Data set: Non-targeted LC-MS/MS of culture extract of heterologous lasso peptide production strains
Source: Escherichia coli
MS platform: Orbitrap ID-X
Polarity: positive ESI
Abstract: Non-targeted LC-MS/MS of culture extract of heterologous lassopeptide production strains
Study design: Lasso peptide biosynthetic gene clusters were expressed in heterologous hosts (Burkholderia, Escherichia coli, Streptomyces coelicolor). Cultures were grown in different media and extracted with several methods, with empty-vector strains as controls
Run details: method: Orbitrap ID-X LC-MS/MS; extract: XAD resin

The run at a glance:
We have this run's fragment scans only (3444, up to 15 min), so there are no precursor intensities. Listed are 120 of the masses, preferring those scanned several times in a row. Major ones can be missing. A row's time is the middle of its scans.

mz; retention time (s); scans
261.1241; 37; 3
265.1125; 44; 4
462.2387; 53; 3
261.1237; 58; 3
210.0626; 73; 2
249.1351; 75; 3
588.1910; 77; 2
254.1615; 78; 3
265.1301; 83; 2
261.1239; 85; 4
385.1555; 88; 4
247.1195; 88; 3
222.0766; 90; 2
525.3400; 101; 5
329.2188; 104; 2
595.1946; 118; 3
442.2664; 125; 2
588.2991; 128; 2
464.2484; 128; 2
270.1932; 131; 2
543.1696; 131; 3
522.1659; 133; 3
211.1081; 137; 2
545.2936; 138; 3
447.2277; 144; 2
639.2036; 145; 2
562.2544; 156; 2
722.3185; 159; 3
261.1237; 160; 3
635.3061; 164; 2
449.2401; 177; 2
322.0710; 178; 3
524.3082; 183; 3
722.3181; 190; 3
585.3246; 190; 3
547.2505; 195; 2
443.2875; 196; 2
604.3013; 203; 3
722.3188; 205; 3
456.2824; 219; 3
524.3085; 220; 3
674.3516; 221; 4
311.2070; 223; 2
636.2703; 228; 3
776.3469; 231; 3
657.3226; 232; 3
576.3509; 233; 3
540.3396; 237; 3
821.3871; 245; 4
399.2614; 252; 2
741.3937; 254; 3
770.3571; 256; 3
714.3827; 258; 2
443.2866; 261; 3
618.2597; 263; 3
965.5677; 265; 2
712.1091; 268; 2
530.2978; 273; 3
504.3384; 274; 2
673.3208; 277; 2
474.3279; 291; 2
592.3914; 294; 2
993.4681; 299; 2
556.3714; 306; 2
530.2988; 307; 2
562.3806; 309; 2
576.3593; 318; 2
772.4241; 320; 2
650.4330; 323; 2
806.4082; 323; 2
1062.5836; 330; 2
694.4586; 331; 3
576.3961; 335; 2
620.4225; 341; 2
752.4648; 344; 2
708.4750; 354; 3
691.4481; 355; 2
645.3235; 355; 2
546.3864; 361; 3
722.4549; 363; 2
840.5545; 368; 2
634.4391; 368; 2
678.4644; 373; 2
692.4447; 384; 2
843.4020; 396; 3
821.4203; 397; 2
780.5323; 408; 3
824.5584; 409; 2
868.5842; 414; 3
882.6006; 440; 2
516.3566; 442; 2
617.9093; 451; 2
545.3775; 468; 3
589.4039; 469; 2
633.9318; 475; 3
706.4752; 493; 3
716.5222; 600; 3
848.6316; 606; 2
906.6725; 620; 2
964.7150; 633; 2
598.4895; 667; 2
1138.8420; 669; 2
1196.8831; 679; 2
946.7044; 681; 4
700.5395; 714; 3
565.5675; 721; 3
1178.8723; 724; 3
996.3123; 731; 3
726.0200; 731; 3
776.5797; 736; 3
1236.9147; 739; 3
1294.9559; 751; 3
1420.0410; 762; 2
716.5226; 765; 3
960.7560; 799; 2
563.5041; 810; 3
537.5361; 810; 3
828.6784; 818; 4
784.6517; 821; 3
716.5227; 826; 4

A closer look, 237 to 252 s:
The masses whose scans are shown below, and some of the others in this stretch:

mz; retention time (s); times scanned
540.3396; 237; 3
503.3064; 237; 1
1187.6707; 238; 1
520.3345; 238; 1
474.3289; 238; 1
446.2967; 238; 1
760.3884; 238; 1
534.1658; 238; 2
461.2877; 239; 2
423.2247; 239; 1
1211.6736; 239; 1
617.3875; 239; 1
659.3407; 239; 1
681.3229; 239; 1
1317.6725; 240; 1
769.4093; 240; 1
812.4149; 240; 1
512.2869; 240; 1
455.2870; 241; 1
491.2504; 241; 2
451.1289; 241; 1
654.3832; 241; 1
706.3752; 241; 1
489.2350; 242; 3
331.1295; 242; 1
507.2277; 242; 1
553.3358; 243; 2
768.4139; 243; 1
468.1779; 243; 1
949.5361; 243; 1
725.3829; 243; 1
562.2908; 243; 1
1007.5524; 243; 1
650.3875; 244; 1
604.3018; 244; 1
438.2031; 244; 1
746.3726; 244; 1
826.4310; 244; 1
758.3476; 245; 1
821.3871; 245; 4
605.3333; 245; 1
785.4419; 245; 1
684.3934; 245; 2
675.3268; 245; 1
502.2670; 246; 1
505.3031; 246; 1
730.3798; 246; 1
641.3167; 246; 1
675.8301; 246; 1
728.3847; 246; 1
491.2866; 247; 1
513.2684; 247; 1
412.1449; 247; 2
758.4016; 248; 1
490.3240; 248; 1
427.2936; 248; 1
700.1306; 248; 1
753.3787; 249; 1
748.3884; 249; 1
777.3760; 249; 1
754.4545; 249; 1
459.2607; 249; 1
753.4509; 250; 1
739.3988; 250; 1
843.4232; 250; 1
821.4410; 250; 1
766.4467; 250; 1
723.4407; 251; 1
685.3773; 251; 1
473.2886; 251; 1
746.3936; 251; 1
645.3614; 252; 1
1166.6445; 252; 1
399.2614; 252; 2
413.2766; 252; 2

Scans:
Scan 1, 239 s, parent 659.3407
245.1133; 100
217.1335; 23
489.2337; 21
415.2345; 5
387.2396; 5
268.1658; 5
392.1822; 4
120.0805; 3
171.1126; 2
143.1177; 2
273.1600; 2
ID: Likely CC(NC(=O)C(N)C(C)C)C(=O)N1CCCC1C(=O)NC(Cc1ccccc1)C(=O)N1CCCC1C(=O)NC(CCC(=O)O)C(=O)O or a close isomer (C32H46N6O9, [M+H]+). Confidence 0.79. Likely class: Carboxylic acids and derivatives.
Fragment ions:
- m/z 217.1335 C13H17N2O+
- m/z 245.1133 C10H17N2O5+
- m/z 268.1658 C13H22N3O3+
- m/z 489.2337 C24H33N4O7+

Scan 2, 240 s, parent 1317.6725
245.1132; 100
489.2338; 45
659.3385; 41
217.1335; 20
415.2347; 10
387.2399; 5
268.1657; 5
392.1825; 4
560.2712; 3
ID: Comes out with scan 1, and together they fit one molecule, C32H46N6O9, as [M+H]+ there and [2M+H]+ here. So this ion is probably C64H93N12O18+.
Fragment ions:
- m/z 217.1335 C13H17N2O+
- m/z 245.1132 C10H17N2O5+
- m/z 268.1657 C13H22N3O3+
- m/z 387.2399 C21H31N4O3+

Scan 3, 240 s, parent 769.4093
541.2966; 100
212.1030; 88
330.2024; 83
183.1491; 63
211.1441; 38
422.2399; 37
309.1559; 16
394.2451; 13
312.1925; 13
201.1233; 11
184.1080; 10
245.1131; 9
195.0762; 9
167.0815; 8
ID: Likely formula C34H56N8O12 ([M+H]+, ion C34H57N8O12+). Confidence 0.97.
Fragment ions:
- m/z 167.0815 C8H11N2O2+
- m/z 183.1491 C10H19N2O+
- m/z 184.1080 C8H14N3O2+
- m/z 195.0762 C9H11N2O3+
- m/z 201.1233 C9H17N2O3+
- m/z 211.1441 C11H19N2O2+
- m/z 212.1030 C9H14N3O3+
- m/z 245.1131 C10H17N2O5+

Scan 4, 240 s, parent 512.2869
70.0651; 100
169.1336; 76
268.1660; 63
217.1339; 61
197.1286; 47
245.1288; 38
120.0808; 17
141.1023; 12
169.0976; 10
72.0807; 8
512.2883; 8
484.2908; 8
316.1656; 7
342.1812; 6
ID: Likely formula C27H37N5O5 ([M+H]+, ion C27H38N5O5+). Confidence 0.99. Likely class: Carboxylic acids and derivatives.
Fragment ions:
- m/z 70.0651 C4H8N+
- m/z 72.0807 C4H10N+
- m/z 120.0808 C8H10N+
- m/z 141.1023 C7H13N2O+
- m/z 169.0976 C8H13N2O2+
- m/z 169.1336 C9H17N2O+
- m/z 197.1286 C10H17N2O2+
- m/z 217.1339 C13H17N2O+
- m/z 245.1288 C14H17N2O2+
- m/z 268.1660 C13H22N3O3+
- m/z 316.1656 C17H22N3O3+
- m/z 342.1812 C19H24N3O3+
- m/z 484.2908 C26H38N5O4+
- m/z 512.2883 C27H38N5O5+ (precursor)
Chance of each structure for C27H37N5O5 [M+H]+:
- CC1NC(=O)C(C(C)C)NC(=O)C2CCCN2C(=O)C(Cc2ccccc2)NC(=O)C2CCCN2C1=O (in silico): 15%
- not listed: 85%

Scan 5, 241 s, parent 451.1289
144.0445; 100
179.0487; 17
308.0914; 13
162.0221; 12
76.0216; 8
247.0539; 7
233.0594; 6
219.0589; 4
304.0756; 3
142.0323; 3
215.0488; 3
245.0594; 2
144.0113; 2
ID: Likely formula C19H22N4O7S ([M+H]+, ion C19H23N4O7S+). Confidence 0.98. Likely class: Carboxylic acids and derivatives.
Fragment ions:
- m/z 76.0216 C2H6NS+
- m/z 144.0445 C9H6NO+
- m/z 162.0221 C5H8NO3S+
- m/z 219.0589 C11H11N2OS+
- m/z 247.0539 C12H11N2O2S+
Chance of each structure for C19H22N4O7S [M+H]+:
- NC(CCC(=O)NC(CSC(=O)c1c[nH]c2ccccc12)C(=O)NCC(=O)O)C(=O)O (in silico): 12%
- O=C(O)CNC(=O)C(CS)NC(=O)CCC(NC(=O)c1c[nH]c2ccccc12)C(=O)O (in silico): 8%
- not listed: 80%

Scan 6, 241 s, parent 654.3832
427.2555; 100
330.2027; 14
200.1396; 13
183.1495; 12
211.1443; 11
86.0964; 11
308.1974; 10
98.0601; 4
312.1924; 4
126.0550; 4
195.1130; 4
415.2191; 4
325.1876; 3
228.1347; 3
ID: Likely formula C30H51N7O9 ([M+H]+, ion C30H52N7O9+). Confidence 0.91. Likely class: Polypeptides.
Fragment ions:
- m/z 86.0964 C5H12N+
- m/z 98.0601 C5H8NO+
- m/z 126.0550 C6H8NO2+
- m/z 183.1495 C10H19N2O+
- m/z 200.1396 C9H18N3O2+
- m/z 211.1443 C11H19N2O2+
- m/z 308.1974 C16H26N3O3+
- m/z 427.2555 C20H35N4O6+
Chance of each structure for C30H51N7O9 [M+H]+:
- CCC(C)C(NC(=O)C(N)CC(N)=O)C(=O)N1CCCC1C(=O)N1CCCC1C(=O)NC(CC(C)C)C(=O)NC(C(=O)O)C(C)O: 52%
- CC(C)CC(NC(=O)C1CCCN1C(=O)C1CCCN1C(=O)C(CC(C)C)NC(=O)C(N)CC(N)=O)C(=O)NC(C(=O)O)C(C)O: 6%
- CCC(C)C(NC(=O)C1CCCN1C(=O)C1CCCN1C(=O)C(NC(=O)C(N)CC(N)=O)C(C)CC)C(=O)NC(C(=O)O)C(C)O (in silico): 3%
- not listed: 39%

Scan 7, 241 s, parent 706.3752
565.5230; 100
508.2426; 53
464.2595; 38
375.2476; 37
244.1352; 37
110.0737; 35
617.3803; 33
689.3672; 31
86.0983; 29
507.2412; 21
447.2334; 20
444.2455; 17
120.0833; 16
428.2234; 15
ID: Composition C31H53N7NaO10+; not identified further. Another ion of the same compound would help confirm this.

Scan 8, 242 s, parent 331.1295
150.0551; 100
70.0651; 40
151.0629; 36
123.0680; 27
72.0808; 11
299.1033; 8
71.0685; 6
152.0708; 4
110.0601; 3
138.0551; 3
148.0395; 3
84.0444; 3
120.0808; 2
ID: Candidate ion formulas, none certain: C17H19N2O5+ 0.79. The first would be C17H18N2O5 as [M+H]+. Under C17H19N2O5+: fragment formulas: 299.1033 C16H15N2O4+, 152.0708 C8H10NO2+, 150.0551 C8H8NO2+, 72.0808 C4H10N+, 70.0651 C4H8N+.

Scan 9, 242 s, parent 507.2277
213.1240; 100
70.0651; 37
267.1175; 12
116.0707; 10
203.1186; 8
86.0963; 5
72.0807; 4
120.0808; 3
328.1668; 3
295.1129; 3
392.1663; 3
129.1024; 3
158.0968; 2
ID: Likely formula C24H34N4O6S ([M+H]+, ion C24H35N4O6S+). Confidence 0.97. Likely class: Polypeptides.
Fragment ions:
- m/z 70.0651 C4H8N+
- m/z 72.0807 C4H10N+
- m/z 86.0963 C5H12N+
- m/z 116.0707 C5H10NO2+
- m/z 203.1186 C12H15N2O+
- m/z 213.1240 C10H17N2O3+
Chance of each structure for C24H34N4O6S [M+H]+:
- CS(=O)CCC(N)C(=O)NC(Cc1ccccc1)C(=O)N1CCCC1C(=O)N1CCCC1C(=O)O (in silico): 15%
- not listed: 85%

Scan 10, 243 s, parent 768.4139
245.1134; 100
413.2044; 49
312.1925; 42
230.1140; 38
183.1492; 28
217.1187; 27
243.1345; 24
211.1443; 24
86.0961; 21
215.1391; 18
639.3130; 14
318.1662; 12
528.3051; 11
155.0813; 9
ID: Best ion formula, uncertain: C35H58N7O12+. A better scan would help confirm this. Confidence 0.66.
Fragment ions:
- m/z 86.0961 C5H12N+
- m/z 155.0813 C7H11N2O2+
- m/z 183.1492 C10H19N2O+
- m/z 211.1443 C11H19N2O2+
- m/z 215.1391 C10H19N2O3+

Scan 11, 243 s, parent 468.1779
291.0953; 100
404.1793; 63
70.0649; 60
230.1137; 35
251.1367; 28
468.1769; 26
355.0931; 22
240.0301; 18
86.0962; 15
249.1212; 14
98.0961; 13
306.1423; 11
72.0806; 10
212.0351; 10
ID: Small ions: 98.0961 C6H12N+, 86.0962 C5H12N+, 72.0806 C4H10N+, 70.0649 C4H8N+. Often a marker: 70.0649 (proline immonium); isomers are possible. Candidate ion formulas, none certain: C19H31N3NaO7S+ 0.12.

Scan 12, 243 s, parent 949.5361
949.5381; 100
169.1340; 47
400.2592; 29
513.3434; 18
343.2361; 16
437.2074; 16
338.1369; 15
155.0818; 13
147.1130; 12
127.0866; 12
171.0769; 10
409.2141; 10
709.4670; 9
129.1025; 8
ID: Small ions: 169.1340 C9H17N2O+, 155.0818 C7H11N2O2+, 147.1130 C6H15N2O2+, 129.1025 C6H13N2O+, 127.0866 C6H11N2O+.

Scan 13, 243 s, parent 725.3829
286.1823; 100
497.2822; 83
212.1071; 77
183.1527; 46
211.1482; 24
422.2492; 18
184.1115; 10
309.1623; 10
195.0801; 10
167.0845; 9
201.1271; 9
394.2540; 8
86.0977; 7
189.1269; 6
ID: Likely formula C32H52N8O11 ([M+H]+, ion C32H53N8O11+). Confidence 0.97. Likely class: Polypeptides.
Fragment ions:
- m/z 184.1115 C13H14N+
- m/z 189.1269 C13H17O+
- m/z 195.0801 C14H11O+
- m/z 201.1271 C14H17O+
- m/z 211.1482 C16H19+
- m/z 212.1071 C14H14NO+
- m/z 286.1823 C7H24N7O5+

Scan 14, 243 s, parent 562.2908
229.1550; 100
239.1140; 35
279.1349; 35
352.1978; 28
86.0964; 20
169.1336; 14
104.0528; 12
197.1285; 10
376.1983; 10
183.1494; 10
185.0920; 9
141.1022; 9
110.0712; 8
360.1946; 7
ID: Best ion formula, uncertain: C24H44N5O8S+. Confidence 0.53.
Fragment ions:
- m/z 86.0964 C5H12N+
- m/z 104.0528 C4H10NS+
- m/z 110.0712 C5H8N3+
- m/z 141.1022 C7H13N2O+
- m/z 169.1336 C9H17N2O+
- m/z 183.1494 C10H19N2O+
- m/z 185.0920 C8H13N2O3+
- m/z 197.1285 C10H17N2O2+
- m/z 229.1550 C11H21N2O3+
- m/z 239.1140 C10H15N4O3+
- m/z 279.1349 C14H19N2O4+
- m/z 360.1946 C16H30N3O4S+
- m/z 376.1983 C17H30NO8+

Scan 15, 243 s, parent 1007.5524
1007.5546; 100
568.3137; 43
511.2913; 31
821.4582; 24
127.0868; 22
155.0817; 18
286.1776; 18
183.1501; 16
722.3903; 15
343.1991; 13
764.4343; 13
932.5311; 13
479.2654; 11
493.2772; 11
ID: Small ions: 155.0817 C7H11N2O2+, 127.0868 C6H11N2O+.

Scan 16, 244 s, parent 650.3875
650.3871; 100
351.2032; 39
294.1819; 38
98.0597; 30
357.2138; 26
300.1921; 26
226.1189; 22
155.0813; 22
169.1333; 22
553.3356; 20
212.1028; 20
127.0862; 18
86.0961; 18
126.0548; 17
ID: Best ion formula, uncertain: C31H52N7O8+. Confidence 0.54.
Fragment ions:
- m/z 86.0961 C5H12N+
- m/z 98.0597 C5H8NO+
- m/z 126.0548 C6H8NO2+
- m/z 127.0862 C6H11N2O+
- m/z 155.0813 C7H11N2O2+
- m/z 169.1333 C9H17N2O+
- m/z 212.1028 C9H14N3O3+
- m/z 226.1189 C10H16N3O3+
- m/z 294.1819 C15H24N3O3+
- m/z 357.2138 C16H29N4O5+
- m/z 553.3356 C26H45N6O7+
- m/z 650.3871 C31H52N7O8+ (precursor)

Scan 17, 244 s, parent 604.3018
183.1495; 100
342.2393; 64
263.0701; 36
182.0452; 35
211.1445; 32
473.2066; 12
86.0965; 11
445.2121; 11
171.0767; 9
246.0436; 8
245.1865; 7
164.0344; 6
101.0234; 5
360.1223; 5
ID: Small ions: 171.0767 C7H11N2O3+, 86.0965 C5H12N+.

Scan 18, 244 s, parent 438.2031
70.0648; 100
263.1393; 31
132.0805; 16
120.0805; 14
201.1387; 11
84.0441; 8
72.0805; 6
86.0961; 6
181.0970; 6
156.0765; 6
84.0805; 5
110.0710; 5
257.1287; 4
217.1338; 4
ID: Best ion formula, uncertain: C24H28N3O5+. Confidence 0.82.
Fragment ions:
- m/z 70.0648 C4H8N+
- m/z 72.0805 C4H10N+
- m/z 84.0441 C4H6NO+
- m/z 84.0805 C5H10N+
- m/z 86.0961 C5H12N+
- m/z 110.0710 C5H8N3+
- m/z 120.0805 C8H10N+
- m/z 132.0805 C9H10N+
- m/z 156.0765 C6H10N3O2+
- m/z 181.0970 C9H13N2O2+
- m/z 201.1387 C13H17N2+
- m/z 217.1338 C13H17N2O+
- m/z 257.1287 C15H17N2O2+
- m/z 263.1393 C14H19N2O3+

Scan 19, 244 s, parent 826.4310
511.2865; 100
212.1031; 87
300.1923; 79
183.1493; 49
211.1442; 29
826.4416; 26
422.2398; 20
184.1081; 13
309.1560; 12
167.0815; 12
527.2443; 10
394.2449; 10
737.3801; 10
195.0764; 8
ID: Likely formula C36H59N9O13 ([M+H]+, ion C36H60N9O13+). Confidence 0.95.
Fragment ions:
- m/z 167.0815 C8H11N2O2+
- m/z 183.1493 C10H19N2O+
- m/z 184.1081 C8H14N3O2+
- m/z 195.0764 C9H11N2O3+
- m/z 211.1442 C11H19N2O2+
- m/z 212.1031 C9H14N3O3+
- m/z 737.3801 C33H53N8O11+

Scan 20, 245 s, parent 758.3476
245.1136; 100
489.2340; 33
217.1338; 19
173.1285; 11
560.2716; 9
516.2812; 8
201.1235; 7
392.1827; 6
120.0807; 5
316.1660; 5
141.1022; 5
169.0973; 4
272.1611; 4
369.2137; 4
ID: Likely formula C34H47N9O11 ([M+H]+, ion C34H48N9O11+). Confidence 0.85. Likely class: Polypeptides. A better scan would help confirm this.
Fragment ions:
- m/z 120.0807 C8H10N+
- m/z 141.1022 C7H13N2O+
- m/z 169.0973 C8H13N2O2+
- m/z 173.1285 C8H17N2O2+
- m/z 201.1235 C9H17N2O3+
- m/z 217.1338 C13H17N2O+
- m/z 316.1660 C17H22N3O3+
Chance of each structure for C34H47N9O11 [M+H]+:
- CC(C)C(NC(=O)C(CCC(N)=O)NC(=O)C(CC(=O)O)NC(=O)C(Cc1c[nH]c2ccccc12)NC(=O)C1CCCN1C(=O)C(N)CC(N)=O)C(=O)O (in silico): 18%
- not listed: 82%

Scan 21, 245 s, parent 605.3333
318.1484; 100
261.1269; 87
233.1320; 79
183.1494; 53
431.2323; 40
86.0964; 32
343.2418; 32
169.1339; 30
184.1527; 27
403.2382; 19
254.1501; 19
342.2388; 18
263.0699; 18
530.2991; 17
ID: Precursor loses C2H5NO2 to 530.2991. Small ions: 169.1339 C9H17N2O+, 86.0964 C5H12N+. Often a marker: 86.0964 (leucine or isoleucine immonium); isomers are possible.

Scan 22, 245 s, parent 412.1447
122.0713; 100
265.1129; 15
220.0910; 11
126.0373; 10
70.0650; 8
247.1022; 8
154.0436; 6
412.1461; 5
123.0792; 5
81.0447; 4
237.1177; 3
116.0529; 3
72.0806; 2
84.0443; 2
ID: Candidate ion formulas, none certain: C20H22N5O3S+ 0.58. The first would be C20H21N5O3S as [M+H]+. Under C20H22N5O3S+: fragments: 220.0910 C11H14N3S+, 154.0436 C6H8N3S+, 126.0373 C6H8NS+, 122.0713 C6H8N3+, 81.0447 C4H5N2+, 70.0650 C4H8N+.

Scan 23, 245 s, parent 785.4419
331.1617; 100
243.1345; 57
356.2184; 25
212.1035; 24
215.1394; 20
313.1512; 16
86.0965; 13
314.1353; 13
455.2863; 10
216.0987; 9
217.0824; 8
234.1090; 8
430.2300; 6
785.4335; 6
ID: Likely formula C35H60N8O12 ([M+H]+, ion C35H61N8O12+). Confidence 0.95.
Fragment ions:
- m/z 86.0965 C5H12N+
- m/z 212.1035 C9H14N3O3+
- m/z 215.1394 C10H19N2O3+
- m/z 785.4335 C35H61N8O12+ (precursor)

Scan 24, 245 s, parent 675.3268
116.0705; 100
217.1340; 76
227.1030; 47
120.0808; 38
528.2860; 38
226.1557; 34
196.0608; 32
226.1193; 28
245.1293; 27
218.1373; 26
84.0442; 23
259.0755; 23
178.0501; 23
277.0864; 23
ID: Small ions: 120.0808 C8H10N+, 116.0705 C5H10NO2+, 84.0442 C4H6NO+. Often a marker: 120.0808 (phenylalanine immonium), 84.0442 (glutamate or glutamine fragment); isomers are possible.

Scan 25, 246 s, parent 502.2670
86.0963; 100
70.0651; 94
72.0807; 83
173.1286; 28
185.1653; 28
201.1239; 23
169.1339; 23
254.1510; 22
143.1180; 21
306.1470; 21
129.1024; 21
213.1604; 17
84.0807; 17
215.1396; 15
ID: Likely formula C25H35N5O6 ([M+H]+, ion C25H36N5O6+). Confidence 0.85.
Fragment ions:
- m/z 70.0651 C4H8N+
- m/z 72.0807 C4H10N+
- m/z 84.0807 C5H10N+
- m/z 86.0963 C5H12N+
- m/z 129.1024 C6H13N2O+
- m/z 143.1180 C7H15N2O+
- m/z 169.1339 C9H17N2O+
- m/z 173.1286 C8H17N2O2+
- m/z 185.1653 C10H21N2O+
- m/z 201.1239 C9H17N2O3+
- m/z 213.1604 C11H21N2O2+
- m/z 215.1396 C10H19N2O3+
Chance of each structure for C25H35N5O6 [M+H]+:
- CC(C)C(NC(=O)C1CCCN1)C(=O)NC(C(=O)NC(Cc1c[nH]c2ccccc12)C(=O)O)C(C)O (in silico): 10%
- not listed: 90%

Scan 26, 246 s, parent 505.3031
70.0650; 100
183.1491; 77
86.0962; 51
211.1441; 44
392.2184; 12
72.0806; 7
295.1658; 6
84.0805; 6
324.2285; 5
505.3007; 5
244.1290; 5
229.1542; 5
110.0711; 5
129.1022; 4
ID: Likely formula C26H40N4O6 ([M+H]+, ion C26H41N4O6+). Confidence 0.98. Likely class: Polypeptides.
Fragment ions:
- m/z 70.0650 C4H8N+
- m/z 72.0806 C4H10N+
- m/z 84.0805 C5H10N+
- m/z 86.0962 C5H12N+
- m/z 110.0711 C5H8N3+
- m/z 129.1022 C6H13N2O+
- m/z 183.1491 C10H19N2O+
- m/z 211.1441 C11H19N2O2+
- m/z 229.1542 C11H21N2O3+
- m/z 244.1290 C10H18N3O4+
- m/z 295.1658 C15H23N2O4+
- m/z 324.2285 C17H30N3O3+
- m/z 392.2184 C20H30N3O5+
- m/z 505.3007 C26H41N4O6+ (precursor)

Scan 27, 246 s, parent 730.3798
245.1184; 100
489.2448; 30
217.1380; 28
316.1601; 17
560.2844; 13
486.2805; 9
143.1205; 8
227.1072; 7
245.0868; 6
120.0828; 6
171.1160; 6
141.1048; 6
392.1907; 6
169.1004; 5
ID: Best ion formula, uncertain: C35H52N7O10+. Another ion of the same compound would help confirm this. Confidence 0.78.
Fragment ions:
- m/z 169.1004 C13H13+
- m/z 171.1160 C13H15+
- m/z 227.1072 C15H15O2+
- m/z 245.1184 C15H17O3+

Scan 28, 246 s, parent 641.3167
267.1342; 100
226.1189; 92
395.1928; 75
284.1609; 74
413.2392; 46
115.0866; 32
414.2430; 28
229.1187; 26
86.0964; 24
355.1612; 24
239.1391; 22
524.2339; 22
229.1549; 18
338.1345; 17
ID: Small ions: 115.0866 C5H11N2O+, 86.0964 C5H12N+. Often a marker: 86.0964 (leucine or isoleucine immonium); isomers are possible.

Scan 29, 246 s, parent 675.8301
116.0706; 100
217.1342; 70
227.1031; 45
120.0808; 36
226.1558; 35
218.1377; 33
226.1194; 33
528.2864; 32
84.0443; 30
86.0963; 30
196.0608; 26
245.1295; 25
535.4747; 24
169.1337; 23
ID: Small ions: 169.1337 C9H17N2O+, 120.0808 C8H10N+, 116.0706 C5H10NO2+, 86.0963 C5H12N+, 84.0443 C4H6NO+. Often a marker: 120.0808 (phenylalanine immonium), 86.0963 (leucine or isoleucine immonium), 84.0443 (glutamate or glutamine fragment); isomers are possible.

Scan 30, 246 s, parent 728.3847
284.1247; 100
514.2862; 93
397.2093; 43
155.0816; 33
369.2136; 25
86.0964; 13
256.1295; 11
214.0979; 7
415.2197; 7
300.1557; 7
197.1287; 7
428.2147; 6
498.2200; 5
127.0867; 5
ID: Best ion formula, uncertain: C32H54N7O12+. Another ion of the same compound would help confirm this. Confidence 0.63.
Fragment ions:
- m/z 86.0964 C5H12N+
- m/z 127.0867 C6H11N2O+
- m/z 155.0816 C7H11N2O2+
- m/z 197.1287 C10H17N2O2+
- m/z 214.0979 C12H12N3O+
- m/z 397.2093 C18H29N4O6+
- m/z 415.2197 C18H31N4O7+
- m/z 498.2200 C21H32N5O9+

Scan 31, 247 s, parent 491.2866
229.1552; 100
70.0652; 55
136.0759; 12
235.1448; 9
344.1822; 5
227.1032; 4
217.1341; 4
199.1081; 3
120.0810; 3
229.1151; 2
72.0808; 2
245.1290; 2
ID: Likely formula C25H38N4O6 ([M+H]+, ion C25H39N4O6+). Confidence 0.89.
Fragment ions:
- m/z 70.0652 C4H8N+
- m/z 136.0759 C8H10NO+
- m/z 227.1032 C10H15N2O4+
- m/z 229.1552 C11H21N2O3+
- m/z 235.1448 C13H19N2O2+
- m/z 344.1822 C15H26N3O6+
Chance of each structure for C25H38N4O6 [M+H]+:
- tyrosyl-l-valyl-l-prolyl-l-leucine, CC(C)CC(NC(=O)C1CCCN1C(=O)C(NC(=O)C(N)Cc1ccc(O)cc1)C(C)C)C(=O)O: 18%
- CCC(C)C(NC(=O)C1CCCN1C(=O)C(NC(=O)C(N)Cc1ccc(O)cc1)C(C)C)C(=O)O (in silico): 3%
- not listed: 79%

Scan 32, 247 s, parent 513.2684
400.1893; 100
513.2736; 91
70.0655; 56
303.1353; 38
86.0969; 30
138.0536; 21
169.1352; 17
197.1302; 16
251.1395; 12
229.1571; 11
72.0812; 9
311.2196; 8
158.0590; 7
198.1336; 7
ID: Appears at about the same time as scan 31, and together they fit one molecule, C25H38N4O6, as [M+H]+ there and [M+Na]+ here. Going by this scan only: Small ions: 86.0969 C5H12N+, 72.0812 C4H10N+, 70.0655 C4H8N+. Often a marker: 86.0969 (leucine or isoleucine immonium), 70.0655 (proline immonium); isomers are possible.

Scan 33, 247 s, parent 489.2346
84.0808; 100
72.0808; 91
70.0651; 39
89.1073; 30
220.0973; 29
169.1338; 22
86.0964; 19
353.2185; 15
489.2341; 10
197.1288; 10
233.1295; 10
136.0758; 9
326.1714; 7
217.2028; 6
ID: Tentatively Cepaciachelin, NCCCCNC(=O)C(CCCCNC(=O)c1cccc(O)c1O)NC(=O)c1cccc(O)c1O (C24H32N4O7, [M+H]+). Confidence 0.67. Likely class: Benzene and substituted derivatives. A better scan would help confirm this.
Fragment ions:
- m/z 70.0651 C4H8N+
- m/z 72.0808 C4H10N+
- m/z 84.0808 C5H10N+
- m/z 86.0964 C5H12N+
- m/z 89.1073 C4H13N2+
- m/z 136.0758 C8H10NO+
- m/z 169.1338 C9H17N2O+
- m/z 197.1288 C10H17N2O2+
- m/z 217.2028 C10H25N4O+
- m/z 220.0973 C12H14NO3+
- m/z 233.1295 C13H17N2O2+
- m/z 326.1714 C15H24N3O5+
- m/z 353.2185 C17H29N4O4+
- m/z 489.2341 C24H33N4O7+ (precursor)
Chance of each structure for C24H32N4O7 [M+H]+:
- Cepaciachelin, NCCCCNC(=O)C(CCCCNC(=O)c1cccc(O)c1O)NC(=O)c1cccc(O)c1O: 67%
- not listed: 33%

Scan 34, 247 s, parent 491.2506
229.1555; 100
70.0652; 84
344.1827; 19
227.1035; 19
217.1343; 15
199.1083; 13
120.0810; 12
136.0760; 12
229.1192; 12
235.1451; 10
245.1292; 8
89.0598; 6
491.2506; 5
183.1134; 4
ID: Likely formula C24H34N4O7 ([M+H]+, ion C24H35N4O7+). Confidence 0.90. Likely class: Polypeptides. A better scan would help confirm this.
Fragment ions:
- m/z 70.0652 C4H8N+
- m/z 120.0810 C8H10N+
- m/z 136.0760 C8H10NO+
- m/z 183.1134 C9H15N2O2+
- m/z 199.1083 C9H15N2O3+
- m/z 217.1343 C13H17N2O+
- m/z 227.1035 C10H15N2O4+
- m/z 229.1192 C10H17N2O4+
- m/z 229.1555 C11H21N2O3+
- m/z 235.1451 C13H19N2O2+
- m/z 245.1292 C14H17N2O2+
- m/z 344.1827 C15H26N3O6+
- m/z 491.2506 C24H35N4O7+ (precursor)
Chance of each structure for C24H34N4O7 [M+H]+:
- CC(C)C(NC(=O)C(CCC(=O)O)NC(=O)C1CCCN1C(=O)C(N)Cc1ccccc1)C(=O)O (in silico): 20%
- not listed: 80%

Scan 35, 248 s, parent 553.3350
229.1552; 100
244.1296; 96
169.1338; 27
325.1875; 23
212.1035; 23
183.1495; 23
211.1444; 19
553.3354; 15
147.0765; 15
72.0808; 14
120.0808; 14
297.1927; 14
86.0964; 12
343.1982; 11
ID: Likely formula C26H44N6O7 ([M+H]+, ion C26H45N6O7+). Confidence 0.99. Likely class: Polypeptides.
Fragment ions:
- m/z 72.0808 C4H10N+
- m/z 86.0964 C5H12N+
- m/z 120.0808 C8H10N+
- m/z 147.0765 C5H11N2O3+
- m/z 169.1338 C9H17N2O+
- m/z 183.1495 C10H19N2O+
- m/z 211.1444 C11H19N2O2+
- m/z 212.1035 C9H14N3O3+
- m/z 229.1552 C11H21N2O3+
- m/z 244.1296 C10H18N3O4+
- m/z 297.1927 C14H25N4O3+
- m/z 325.1875 C15H25N4O4+
- m/z 343.1982 C15H27N4O5+
- m/z 553.3354 C26H45N6O7+ (precursor)

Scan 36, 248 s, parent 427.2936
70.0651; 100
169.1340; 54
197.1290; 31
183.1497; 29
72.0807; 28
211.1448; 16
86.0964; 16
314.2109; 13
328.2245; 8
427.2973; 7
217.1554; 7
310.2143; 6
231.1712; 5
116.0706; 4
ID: Likely formula C21H38N4O5 ([M+H]+, ion C21H39N4O5+). Confidence 1.00.
Fragment ions:
- m/z 70.0651 C4H8N+
- m/z 72.0807 C4H10N+
- m/z 86.0964 C5H12N+
- m/z 116.0706 C5H10NO2+
- m/z 169.1340 C9H17N2O+
- m/z 183.1497 C10H19N2O+
- m/z 197.1290 C10H17N2O2+
- m/z 211.1448 C11H19N2O2+
- m/z 217.1554 C10H21N2O3+
- m/z 231.1712 C11H23N2O3+
- m/z 314.2109 C20H28NO2+

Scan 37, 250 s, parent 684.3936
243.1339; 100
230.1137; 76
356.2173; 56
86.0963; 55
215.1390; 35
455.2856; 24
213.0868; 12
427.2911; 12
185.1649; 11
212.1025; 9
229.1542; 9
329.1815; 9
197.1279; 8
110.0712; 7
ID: Likely formula C31H53N7O10 ([M+H]+, ion C31H54N7O10+). Confidence 0.97. Likely class: Carboxylic acids and derivatives.
Fragment ions:
- m/z 86.0963 C5H12N+
- m/z 110.0712 C5H8N3+
- m/z 185.1649 C10H21N2O+
- m/z 197.1279 C10H17N2O2+
- m/z 212.1025 C9H14N3O3+
- m/z 213.0868 C9H13N2O4+
- m/z 215.1390 C10H19N2O3+
- m/z 229.1542 C11H21N2O3+
- m/z 230.1137 C9H16N3O4+
- m/z 243.1339 C11H19N2O4+
- m/z 356.2173 C17H30N3O5+

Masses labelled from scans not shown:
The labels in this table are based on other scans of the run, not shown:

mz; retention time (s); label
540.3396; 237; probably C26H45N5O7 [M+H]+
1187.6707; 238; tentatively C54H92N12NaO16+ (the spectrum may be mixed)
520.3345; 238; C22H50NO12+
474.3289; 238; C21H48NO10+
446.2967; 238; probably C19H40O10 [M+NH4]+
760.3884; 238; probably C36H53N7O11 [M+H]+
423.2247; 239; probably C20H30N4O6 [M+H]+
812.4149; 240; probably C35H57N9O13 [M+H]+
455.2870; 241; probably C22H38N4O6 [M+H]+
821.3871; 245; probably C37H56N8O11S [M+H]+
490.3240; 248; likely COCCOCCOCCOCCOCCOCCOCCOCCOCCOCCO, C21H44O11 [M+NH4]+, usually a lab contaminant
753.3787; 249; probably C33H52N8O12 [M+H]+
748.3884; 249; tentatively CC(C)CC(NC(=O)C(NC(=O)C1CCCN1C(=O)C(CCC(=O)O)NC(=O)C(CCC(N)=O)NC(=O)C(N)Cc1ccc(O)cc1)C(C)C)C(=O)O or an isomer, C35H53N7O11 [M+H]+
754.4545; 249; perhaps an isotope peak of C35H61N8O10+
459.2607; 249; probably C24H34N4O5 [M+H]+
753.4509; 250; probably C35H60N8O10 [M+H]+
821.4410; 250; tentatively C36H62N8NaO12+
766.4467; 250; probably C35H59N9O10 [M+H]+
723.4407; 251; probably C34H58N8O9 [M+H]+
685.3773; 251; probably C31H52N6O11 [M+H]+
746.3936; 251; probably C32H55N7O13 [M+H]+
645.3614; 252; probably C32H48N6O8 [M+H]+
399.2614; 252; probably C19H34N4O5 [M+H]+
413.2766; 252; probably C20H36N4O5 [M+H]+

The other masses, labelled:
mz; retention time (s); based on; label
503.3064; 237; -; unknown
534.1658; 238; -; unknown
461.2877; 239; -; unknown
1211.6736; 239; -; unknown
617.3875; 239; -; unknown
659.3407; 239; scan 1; likely CC(NC(=O)C(N)C(C)C)C(=O)N1CCCC1C(=O)NC(Cc1ccccc1)C(=O)N1CCCC1C(=O)NC(CCC(=O)O)C(=O)O or an isomer, C32H46N6O9 [M+H]+
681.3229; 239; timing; probably [M+Na]+ of the molecule that gives 659.3407 (C32H46N6O9)
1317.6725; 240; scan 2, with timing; probably [2M+H]+ of the molecule that gives 659.3407 (C32H46N6O9)
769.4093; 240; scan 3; probably C34H56N8O12 [M+H]+
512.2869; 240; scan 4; probably C27H37N5O5 [M+H]+
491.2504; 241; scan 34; probably C24H34N4O7 [M+H]+
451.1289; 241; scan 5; probably C19H22N4O7S [M+H]+
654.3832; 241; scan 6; probably C30H51N7O9 [M+H]+
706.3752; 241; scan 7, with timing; probably [M+Na]+ of the molecule that gives 684.3934 (C31H53N7O10)
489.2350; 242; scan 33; tentatively Cepaciachelin, C24H32N4O7 [M+H]+
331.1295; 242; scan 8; unknown
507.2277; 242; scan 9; probably C24H34N4O6S [M+H]+
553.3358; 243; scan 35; probably C26H44N6O7 [M+H]+
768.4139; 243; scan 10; tentatively C35H58N7O12+
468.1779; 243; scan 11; unknown
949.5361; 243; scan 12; unknown
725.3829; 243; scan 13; probably C32H52N8O11 [M+H]+
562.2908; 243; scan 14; tentatively C24H44N5O8S+
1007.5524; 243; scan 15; unknown
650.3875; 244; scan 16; tentatively C31H52N7O8+
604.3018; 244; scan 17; unknown
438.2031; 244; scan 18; tentatively C24H28N3O5+
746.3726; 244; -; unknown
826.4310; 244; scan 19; probably C36H59N9O13 [M+H]+
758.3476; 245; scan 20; probably C34H47N9O11 [M+H]+
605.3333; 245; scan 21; unknown
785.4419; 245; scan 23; probably C35H60N8O12 [M+H]+
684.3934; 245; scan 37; probably C31H53N7O10 [M+H]+
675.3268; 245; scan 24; unknown
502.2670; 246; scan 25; probably C25H35N5O6 [M+H]+
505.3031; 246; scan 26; probably C26H40N4O6 [M+H]+
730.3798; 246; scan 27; tentatively C35H52N7O10+
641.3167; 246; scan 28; unknown
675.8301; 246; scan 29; unknown
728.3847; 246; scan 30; tentatively C32H54N7O12+
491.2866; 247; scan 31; probably C25H38N4O6 [M+H]+
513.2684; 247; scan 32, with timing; probably [M+Na]+ of the molecule that gives 491.2866 (C25H38N4O6)
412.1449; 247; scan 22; unknown
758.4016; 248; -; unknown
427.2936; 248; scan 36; probably C21H38N4O5 [M+H]+
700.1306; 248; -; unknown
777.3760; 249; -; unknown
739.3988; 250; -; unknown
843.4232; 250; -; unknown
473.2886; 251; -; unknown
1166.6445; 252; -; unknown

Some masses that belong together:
- At 239 s, 3 masses probably come from one molecule, likely CC(NC(=O)C(N)C(C)C)C(=O)N1CCCC1C(=O)NC(Cc1ccccc1)C(=O)N1CCCC1C(=O)NC(CCC(=O)O)C(=O)O or an isomer (C32H46N6O9): 659.3407 [M+H]+, 681.3229 [M+Na]+ and 1317.6725 [2M+H]+.
- At 245 s, 2 masses probably come from one molecule, C31H53N7O10: 684.3934 [M+H]+ and 706.3752 [M+Na]+.
- At 247 s, 2 masses probably come from one molecule, C25H38N4O6: 491.2866 [M+H]+ and 513.2684 [M+Na]+.